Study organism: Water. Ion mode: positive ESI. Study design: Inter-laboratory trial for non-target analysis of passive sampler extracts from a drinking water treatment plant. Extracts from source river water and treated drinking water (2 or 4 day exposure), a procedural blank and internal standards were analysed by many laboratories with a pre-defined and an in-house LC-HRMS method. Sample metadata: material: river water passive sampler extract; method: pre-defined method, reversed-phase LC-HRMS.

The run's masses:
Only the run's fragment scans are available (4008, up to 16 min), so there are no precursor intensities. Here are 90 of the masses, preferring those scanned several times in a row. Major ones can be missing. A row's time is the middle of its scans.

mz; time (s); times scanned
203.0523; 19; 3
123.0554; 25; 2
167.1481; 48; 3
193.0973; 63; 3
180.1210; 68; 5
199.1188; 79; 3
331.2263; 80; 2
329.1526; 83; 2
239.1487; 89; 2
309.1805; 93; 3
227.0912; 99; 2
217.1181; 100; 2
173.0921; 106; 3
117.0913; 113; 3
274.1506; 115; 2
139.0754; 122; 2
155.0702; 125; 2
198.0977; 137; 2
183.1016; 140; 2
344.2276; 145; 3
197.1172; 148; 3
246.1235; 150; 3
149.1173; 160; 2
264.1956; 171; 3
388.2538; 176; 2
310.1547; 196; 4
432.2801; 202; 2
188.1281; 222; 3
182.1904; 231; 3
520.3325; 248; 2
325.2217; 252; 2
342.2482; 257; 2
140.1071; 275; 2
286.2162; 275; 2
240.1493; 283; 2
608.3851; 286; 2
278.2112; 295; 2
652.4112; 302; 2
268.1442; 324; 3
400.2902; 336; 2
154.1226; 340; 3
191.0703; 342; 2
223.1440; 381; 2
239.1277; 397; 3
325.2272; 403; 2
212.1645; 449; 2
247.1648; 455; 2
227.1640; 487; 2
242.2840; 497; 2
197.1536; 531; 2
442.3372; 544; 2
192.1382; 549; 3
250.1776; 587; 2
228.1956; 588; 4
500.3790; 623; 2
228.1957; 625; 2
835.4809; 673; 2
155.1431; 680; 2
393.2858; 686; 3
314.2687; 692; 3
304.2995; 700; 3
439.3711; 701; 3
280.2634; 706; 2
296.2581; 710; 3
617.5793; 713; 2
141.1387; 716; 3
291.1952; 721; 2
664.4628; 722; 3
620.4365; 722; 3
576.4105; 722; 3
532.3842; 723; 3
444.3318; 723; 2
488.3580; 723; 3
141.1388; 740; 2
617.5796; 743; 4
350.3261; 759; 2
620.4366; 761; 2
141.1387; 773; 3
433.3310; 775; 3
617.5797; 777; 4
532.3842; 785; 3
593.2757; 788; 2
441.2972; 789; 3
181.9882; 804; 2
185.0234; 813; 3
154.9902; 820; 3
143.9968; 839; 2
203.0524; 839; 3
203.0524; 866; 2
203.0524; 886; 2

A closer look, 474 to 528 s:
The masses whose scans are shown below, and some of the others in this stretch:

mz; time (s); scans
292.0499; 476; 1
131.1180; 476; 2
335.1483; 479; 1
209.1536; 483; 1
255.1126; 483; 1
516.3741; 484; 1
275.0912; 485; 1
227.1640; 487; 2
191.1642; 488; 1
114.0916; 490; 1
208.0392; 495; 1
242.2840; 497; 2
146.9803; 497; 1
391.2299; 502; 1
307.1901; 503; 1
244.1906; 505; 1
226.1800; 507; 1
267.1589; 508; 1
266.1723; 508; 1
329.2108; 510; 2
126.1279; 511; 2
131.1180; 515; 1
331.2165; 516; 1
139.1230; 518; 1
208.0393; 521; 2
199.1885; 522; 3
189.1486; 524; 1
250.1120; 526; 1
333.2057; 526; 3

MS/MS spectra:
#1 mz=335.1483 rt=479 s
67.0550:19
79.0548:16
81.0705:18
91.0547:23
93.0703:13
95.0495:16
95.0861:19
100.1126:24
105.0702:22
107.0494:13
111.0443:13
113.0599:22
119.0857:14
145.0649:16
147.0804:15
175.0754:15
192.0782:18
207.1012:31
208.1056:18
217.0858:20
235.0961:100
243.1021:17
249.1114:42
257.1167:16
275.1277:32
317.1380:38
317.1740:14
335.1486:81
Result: The ion is C18H23O6+. Estimated probability 0.99.
Assigned peaks: m/z 335.1486 precursor; m/z 275.1277 C16H19O4+ loss of C2H4O2; m/z 243.1021 C15H15O3+ loss of C3H8O3; m/z 235.0961 C13H15O4+ loss of C5H8O2; m/z 217.0858 C13H13O3+ loss of C5H10O3; m/z 207.1012 C12H15O3+ loss of C6H8O3; m/z 192.0782 C11H12O3+•; m/z 175.0754 C11H11O2+ loss of C7H12O4; m/z 147.0804 C10H11O+ loss of C8H12O5; m/z 145.0649 C10H9O+ loss of C8H14O5; m/z 119.0857 C9H11+; m/z 113.0599 C6H9O2+; m/z 111.0443 C6H7O2+; m/z 107.0494 C7H7O+; m/z 105.0702 C8H9+; m/z 95.0861 C7H11+; m/z 95.0495 C6H7O+; m/z 93.0703 C7H9+; m/z 91.0547 C7H7+; m/z 81.0705 C6H9+; m/z 79.0548 C6H7+; m/z 67.0550 C5H7+

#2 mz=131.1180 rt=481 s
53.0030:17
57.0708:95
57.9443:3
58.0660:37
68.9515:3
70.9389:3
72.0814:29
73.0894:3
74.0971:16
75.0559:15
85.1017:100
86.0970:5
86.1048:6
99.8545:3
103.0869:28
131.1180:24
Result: Likely formula C6H14N2O ([M+H]+, ion C6H15N2O+). Estimated probability 0.93.
Chance of each structure for C6H14N2O [M+H]+: N-butyl-N-ethylnitrous amide, CCCCN(CC)N=O 31%; not listed 69%
Assigned peaks: m/z 131.1180 precursor; m/z 103.0869 C4H11N2O+ loss of C2H4; m/z 86.0970 C5H12N+ loss of CH3NO; m/z 75.0559 C2H7N2O+ loss of C4H8; m/z 74.0971 C4H12N+ loss of C2H3NO; m/z 72.0814 C4H10N+ loss of C2H5NO; m/z 58.0660 C3H8N+ loss of C3H7NO; m/z 57.0708 C4H9+ loss of C2H6N2O; m/z 53.0030 C3HO+

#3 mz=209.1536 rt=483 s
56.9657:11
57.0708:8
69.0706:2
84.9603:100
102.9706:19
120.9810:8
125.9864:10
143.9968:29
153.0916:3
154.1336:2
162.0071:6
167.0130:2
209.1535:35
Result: The ion is C13H21O2+. Another ion of the same compound would help confirm this. Some main peaks are unassigned, so the spectrum may be mixed.

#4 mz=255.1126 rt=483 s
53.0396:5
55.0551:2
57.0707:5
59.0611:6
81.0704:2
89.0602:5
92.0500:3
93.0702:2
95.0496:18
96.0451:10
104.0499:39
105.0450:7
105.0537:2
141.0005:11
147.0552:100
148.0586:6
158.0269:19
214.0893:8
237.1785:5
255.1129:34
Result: Ion formula probably C15H15N2O2+. Estimated probability 0.65.
Assigned peaks: m/z 255.1129 precursor; m/z 147.0552 C8H7N2O+ loss of C7H8O; m/z 105.0450 C6H5N2+ loss of C9H10O2; m/z 104.0499 C7H6N+ loss of C8H9NO2; m/z 96.0451 C5H6NO+ loss of C10H9NO; m/z 95.0496 C6H7O+ loss of C9H8N2O; m/z 59.0611 C2H7N2+ loss of C13H8O2; m/z 57.0707 C4H9+ loss of C11H6N2O2; m/z 53.0396 C4H5+

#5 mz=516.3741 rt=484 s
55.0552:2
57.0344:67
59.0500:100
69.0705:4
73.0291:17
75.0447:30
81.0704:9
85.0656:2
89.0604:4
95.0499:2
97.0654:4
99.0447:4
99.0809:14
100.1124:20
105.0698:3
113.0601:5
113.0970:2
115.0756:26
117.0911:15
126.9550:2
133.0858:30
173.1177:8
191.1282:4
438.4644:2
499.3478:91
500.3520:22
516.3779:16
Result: The ion is C24H54NO10+. Estimated probability 0.94.
Assigned peaks: m/z 516.3779 precursor; m/z 499.3478 C24H51O10+ loss of NH3; m/z 191.1282 C9H19O4+; m/z 173.1177 C9H17O3+; m/z 133.0858 C6H13O3+; m/z 117.0911 C6H13O2+; m/z 115.0756 C6H11O2+; m/z 113.0601 C6H9O2+; m/z 99.0809 C6H11O+; m/z 97.0654 C6H9O+; m/z 81.0704 C6H9+; m/z 75.0447 C3H7O2+; m/z 73.0291 C3H5O2+; m/z 69.0705 C5H9+; m/z 59.0500 C3H7O+; m/z 57.0344 C3H5O+

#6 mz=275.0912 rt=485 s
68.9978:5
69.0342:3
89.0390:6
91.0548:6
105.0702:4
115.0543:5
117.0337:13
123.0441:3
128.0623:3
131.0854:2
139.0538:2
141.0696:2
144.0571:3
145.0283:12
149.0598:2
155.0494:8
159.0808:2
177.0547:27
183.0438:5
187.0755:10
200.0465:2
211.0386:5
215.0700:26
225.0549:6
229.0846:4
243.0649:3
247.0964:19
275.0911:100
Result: [M+H]+ of C15H14O5; a weak lead is 11-Methoxynoryangonin, COc1cc(C=Cc2ccc(O)c(OC)c2)oc(=O)c1 or something close to it. Estimated probability 0.52.
Chance of each structure for C15H14O5 [M+H]+: 11-Methoxynoryangonin, COc1cc(C=Cc2ccc(O)c(OC)c2)oc(=O)c1 28%; 11-Hydroxyyangonin, COc1cc(C=Cc2ccc(OC)c(O)c2)oc(=O)c1 9%; not listed 63%
Assigned peaks: m/z 275.0911 precursor; m/z 247.0964 C14H15O4+ loss of CO; m/z 243.0649 C14H11O4+ loss of CH4O; m/z 225.0549 C14H9O3+; m/z 215.0700 C13H11O3+ loss of C2H4O2; m/z 211.0386 C13H7O3+; m/z 187.0755 C12H11O2+ loss of C3H4O3; m/z 183.0438 C12H7O2+ loss of C3H8O3; m/z 177.0547 C10H9O3+ loss of C5H6O2; m/z 159.0808 C11H11O+ loss of C4H4O4; m/z 155.0494 C11H7O+ loss of C4H8O4; m/z 149.0598 C9H9O2+ loss of C6H6O3; m/z 145.0283 C9H5O2+ loss of C6H10O3; m/z 141.0696 C11H9+ loss of C4H6O5; m/z 139.0538 C11H7+ loss of C4H8O5; m/z 131.0854 C10H11+ loss of C5H4O5; m/z 123.0441 C7H7O2+ loss of C8H8O3; m/z 117.0337 C8H5O+ loss of C7H10O4; m/z 115.0543 C9H7+ loss of C6H8O5; m/z 105.0702 C8H9+ loss of C7H6O5; m/z 91.0548 C7H7+ loss of C8H8O5; m/z 89.0390 C7H5+ loss of C8H10O5; m/z 69.0342 C4H5O+; m/z 68.9978 C3HO2+

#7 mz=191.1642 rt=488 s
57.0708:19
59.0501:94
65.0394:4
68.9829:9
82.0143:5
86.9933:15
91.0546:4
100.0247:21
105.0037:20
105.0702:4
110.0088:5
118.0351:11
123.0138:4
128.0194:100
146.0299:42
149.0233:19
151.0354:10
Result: Likely formula C10H22O3 ([M+H]+, ion C10H23O3+). Some main peaks are unassigned, so the spectrum may be mixed.

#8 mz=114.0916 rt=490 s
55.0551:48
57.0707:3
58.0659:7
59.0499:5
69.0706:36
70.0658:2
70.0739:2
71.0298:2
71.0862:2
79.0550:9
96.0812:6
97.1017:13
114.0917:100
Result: [M+H]+ of C6H11NO, probably Caprolactam, OC1=NCCCCC1. Estimated probability 0.78.
Chance of each structure for C6H11NO [M+H]+: Caprolactam, OC1=NCCCCC1 78%; not listed 22%
Assigned peaks: m/z 114.0917 precursor; m/z 96.0812 C6H10N+ loss of H2O; m/z 79.0550 C6H7+ loss of H2O + NH3; m/z 71.0862 C5H11+ loss of HNCO; m/z 69.0706 C5H9+ loss of CH3NO; m/z 59.0499 C3H7O+ loss of C3H5N; m/z 58.0659 C3H8N+ loss of C3H4O; m/z 57.0707 C4H9+ loss of C2H3NO; m/z 55.0551 C4H7+ loss of C2H5NO

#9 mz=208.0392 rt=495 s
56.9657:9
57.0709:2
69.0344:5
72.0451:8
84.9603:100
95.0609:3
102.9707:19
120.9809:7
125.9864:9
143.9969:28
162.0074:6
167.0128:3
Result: Reads as inorganic or metal-containing ion. Estimated probability 0.80.

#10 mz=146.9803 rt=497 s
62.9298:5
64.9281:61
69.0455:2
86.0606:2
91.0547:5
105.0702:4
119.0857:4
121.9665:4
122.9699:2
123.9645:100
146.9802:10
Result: Reads as inorganic or metal-containing ion. Estimated probability 0.80.

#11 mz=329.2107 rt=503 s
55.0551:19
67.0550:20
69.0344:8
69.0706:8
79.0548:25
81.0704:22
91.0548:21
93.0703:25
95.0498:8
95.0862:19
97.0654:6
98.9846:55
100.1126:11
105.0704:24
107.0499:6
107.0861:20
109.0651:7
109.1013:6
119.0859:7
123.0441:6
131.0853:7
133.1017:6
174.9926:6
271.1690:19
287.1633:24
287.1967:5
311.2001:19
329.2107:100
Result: Likely formula C21H28O3 ([M+H]+, ion C21H29O3+). Estimated probability 0.73. Class: Benzopyrans.
Chance of each structure for C21H28O3 [M+H]+: CCCCCc1cc(O)c2c(c1)OC(C)(C)C1=C2CC(C)CC1=O 11%; CCCCCc1cc(O)c2c(c1)OC(C)(C)C1=C2C(=O)C(C)CC1 5%; not listed 84%
Assigned peaks: m/z 329.2107 precursor; m/z 271.1690 C18H23O2+ loss of C3H6O; m/z 133.1017 C10H13+ loss of C11H16O3; m/z 131.0853 C10H11+ loss of C11H18O3; m/z 123.0441 C7H7O2+; m/z 119.0859 C9H11+; m/z 109.1013 C8H13+; m/z 109.0651 C7H9O+; m/z 107.0861 C8H11+; m/z 107.0499 C7H7O+; m/z 105.0704 C8H9+; m/z 97.0654 C6H9O+; m/z 95.0862 C7H11+; m/z 95.0498 C6H7O+; m/z 93.0703 C7H9+; m/z 91.0548 C7H7+; m/z 81.0704 C6H9+; m/z 79.0548 C6H7+; m/z 69.0706 C5H9+; m/z 69.0344 C4H5O+; m/z 67.0550 C5H7+; m/z 55.0551 C4H7+

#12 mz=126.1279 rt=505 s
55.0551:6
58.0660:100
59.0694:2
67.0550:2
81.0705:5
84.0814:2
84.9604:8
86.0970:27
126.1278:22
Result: Ion formula probably C8H16N+. Estimated probability 0.68.
Assigned peaks: m/z 126.1278 precursor; m/z 86.0970 C5H12N+ loss of C3H4; m/z 81.0705 C6H9+ loss of C2H7N; m/z 58.0660 C3H8N+ loss of C5H8; m/z 55.0551 C4H7+ loss of C4H9N

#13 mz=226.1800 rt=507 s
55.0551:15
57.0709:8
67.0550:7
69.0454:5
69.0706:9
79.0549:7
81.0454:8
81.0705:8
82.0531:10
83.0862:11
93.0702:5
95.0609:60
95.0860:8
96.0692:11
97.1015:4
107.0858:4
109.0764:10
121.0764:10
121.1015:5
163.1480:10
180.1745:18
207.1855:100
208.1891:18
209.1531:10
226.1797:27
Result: Ion formula probably C13H24NO2+. Some main peaks are unassigned, so the spectrum may be mixed.

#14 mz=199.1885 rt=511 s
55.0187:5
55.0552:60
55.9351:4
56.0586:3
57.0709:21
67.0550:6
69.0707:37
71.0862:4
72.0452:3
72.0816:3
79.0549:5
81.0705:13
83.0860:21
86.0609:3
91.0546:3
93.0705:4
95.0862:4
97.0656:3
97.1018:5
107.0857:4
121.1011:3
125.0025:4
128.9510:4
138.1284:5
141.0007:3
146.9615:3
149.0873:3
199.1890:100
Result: The ion is C12H24NO+. What was isolated is the M+1 isotope of that ion. Estimated probability 0.98.

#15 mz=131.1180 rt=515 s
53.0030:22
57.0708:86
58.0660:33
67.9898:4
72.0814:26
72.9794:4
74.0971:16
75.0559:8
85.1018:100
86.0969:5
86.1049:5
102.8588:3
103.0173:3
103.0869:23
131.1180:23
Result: Likely formula C6H14N2O ([M+H]+, ion C6H15N2O+). Estimated probability 0.93.
Chance of each structure for C6H14N2O [M+H]+: N-butyl-N-ethylnitrous amide, CCCCN(CC)N=O 31%; not listed 69%
Assigned peaks: m/z 131.1180 precursor; m/z 103.0869 C4H11N2O+ loss of C2H4; m/z 86.0969 C5H12N+ loss of CH3NO; m/z 75.0559 C2H7N2O+ loss of C4H8; m/z 74.0971 C4H12N+ loss of C2H3NO; m/z 72.0814 C4H10N+ loss of C2H5NO; m/z 58.0660 C3H8N+ loss of C3H7NO; m/z 57.0708 C4H9+ loss of C2H6N2O; m/z 53.0030 C3HO+

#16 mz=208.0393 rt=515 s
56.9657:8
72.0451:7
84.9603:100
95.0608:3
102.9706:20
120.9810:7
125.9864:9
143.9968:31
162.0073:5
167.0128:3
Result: Reads as inorganic or metal-containing ion. Estimated probability 0.80.

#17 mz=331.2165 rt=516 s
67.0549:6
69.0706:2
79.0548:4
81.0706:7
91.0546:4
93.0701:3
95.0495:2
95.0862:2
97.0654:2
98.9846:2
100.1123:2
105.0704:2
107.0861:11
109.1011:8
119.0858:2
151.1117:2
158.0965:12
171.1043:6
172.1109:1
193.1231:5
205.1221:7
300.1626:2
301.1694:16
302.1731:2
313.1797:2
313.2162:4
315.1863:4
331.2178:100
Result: Ion formula probably C23H27N2+. This scan alone may not settle the call. Estimated probability 0.83.
Assigned peaks: m/z 331.2178 precursor; m/z 315.1863 C22H23N2+ loss of CH4; m/z 171.1043 C12H13N+•; m/z 158.0965 C11H12N+ loss of C12H15N; m/z 119.0858 C9H11+; m/z 109.1011 C8H13+; m/z 107.0861 C8H11+; m/z 105.0704 C8H9+; m/z 100.1123 C6H14N+; m/z 95.0862 C7H11+; m/z 93.0701 C7H9+; m/z 91.0546 C7H7+; m/z 81.0706 C6H9+; m/z 79.0548 C6H7+; m/z 69.0706 C5H9+; m/z 67.0549 C5H7+

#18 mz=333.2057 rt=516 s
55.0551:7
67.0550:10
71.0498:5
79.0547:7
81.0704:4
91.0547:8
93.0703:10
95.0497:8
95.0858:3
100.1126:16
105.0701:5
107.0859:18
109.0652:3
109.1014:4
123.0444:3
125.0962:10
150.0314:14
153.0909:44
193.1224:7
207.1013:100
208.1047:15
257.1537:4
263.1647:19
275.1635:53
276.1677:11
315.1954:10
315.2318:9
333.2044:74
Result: Precursor loses H2O to 315.1954. Small ions: 125.0962 C8H13O+, 107.0859 C8H11+, 100.1126 C6H14N+, 95.0497 C6H7O+, 93.0703 C7H9+, 91.0547 C7H7+, 79.0547 C6H7+. No confident formula. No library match.

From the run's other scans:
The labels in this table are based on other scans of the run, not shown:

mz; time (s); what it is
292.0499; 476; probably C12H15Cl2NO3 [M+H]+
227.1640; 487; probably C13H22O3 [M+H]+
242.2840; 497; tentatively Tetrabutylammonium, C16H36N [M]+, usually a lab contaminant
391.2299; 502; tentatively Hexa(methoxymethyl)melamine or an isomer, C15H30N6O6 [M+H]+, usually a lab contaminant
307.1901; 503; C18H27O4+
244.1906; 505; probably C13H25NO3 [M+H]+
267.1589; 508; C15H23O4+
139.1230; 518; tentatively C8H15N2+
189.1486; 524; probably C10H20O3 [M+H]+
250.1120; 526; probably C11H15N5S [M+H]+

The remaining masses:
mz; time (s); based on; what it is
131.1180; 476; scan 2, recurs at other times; probably C6H14N2O [M+H]+ (perhaps background, or a peak's tail)
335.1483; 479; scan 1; C18H23O6+
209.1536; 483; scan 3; probably C13H21O2+ (the spectrum may be mixed)
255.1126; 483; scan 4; tentatively C15H15N2O2+
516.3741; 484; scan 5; C24H54NO10+
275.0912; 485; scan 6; tentatively 11-Methoxynoryangonin or an isomer, C15H14O5 [M+H]+
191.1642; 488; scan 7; probably C10H22O3 [M+H]+ (the spectrum may be mixed)
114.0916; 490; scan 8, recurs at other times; likely Caprolactam, C6H11NO [M+H]+, usually a lab contaminant (perhaps background, or a peak's tail)
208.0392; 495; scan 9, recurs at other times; probably an inorganic or metal-containing ion (perhaps background, or a peak's tail)
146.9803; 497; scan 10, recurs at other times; probably an inorganic or metal-containing ion (perhaps background, or a peak's tail)
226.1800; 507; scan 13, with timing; probably [M+H-H2O]+ of the molecule that gives 244.1906 (C13H25NO3)
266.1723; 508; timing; probably [M+Na]+ of the molecule that gives 244.1906 (C13H25NO3)
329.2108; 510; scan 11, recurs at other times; probably C21H28O3 [M+H]+ (perhaps background, or a peak's tail)
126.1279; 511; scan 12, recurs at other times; tentatively C8H16N+ (perhaps background, or a peak's tail)
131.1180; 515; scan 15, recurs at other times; probably C6H14N2O [M+H]+ (perhaps background, or a peak's tail)
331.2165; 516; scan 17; tentatively C23H27N2+
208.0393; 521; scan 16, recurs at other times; probably an inorganic or metal-containing ion (perhaps background, or a peak's tail)
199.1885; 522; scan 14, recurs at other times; perhaps an isotope peak of C12H24NO+ (perhaps background, or a peak's tail)
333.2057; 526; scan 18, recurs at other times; not assigned (perhaps background, or a peak's tail)

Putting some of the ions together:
- At 505 s, 3 masses probably come from one molecule, C13H25NO3: 244.1906 [M+H]+, 266.1723 [M+Na]+ and 226.1800 [M+H-H2O]+.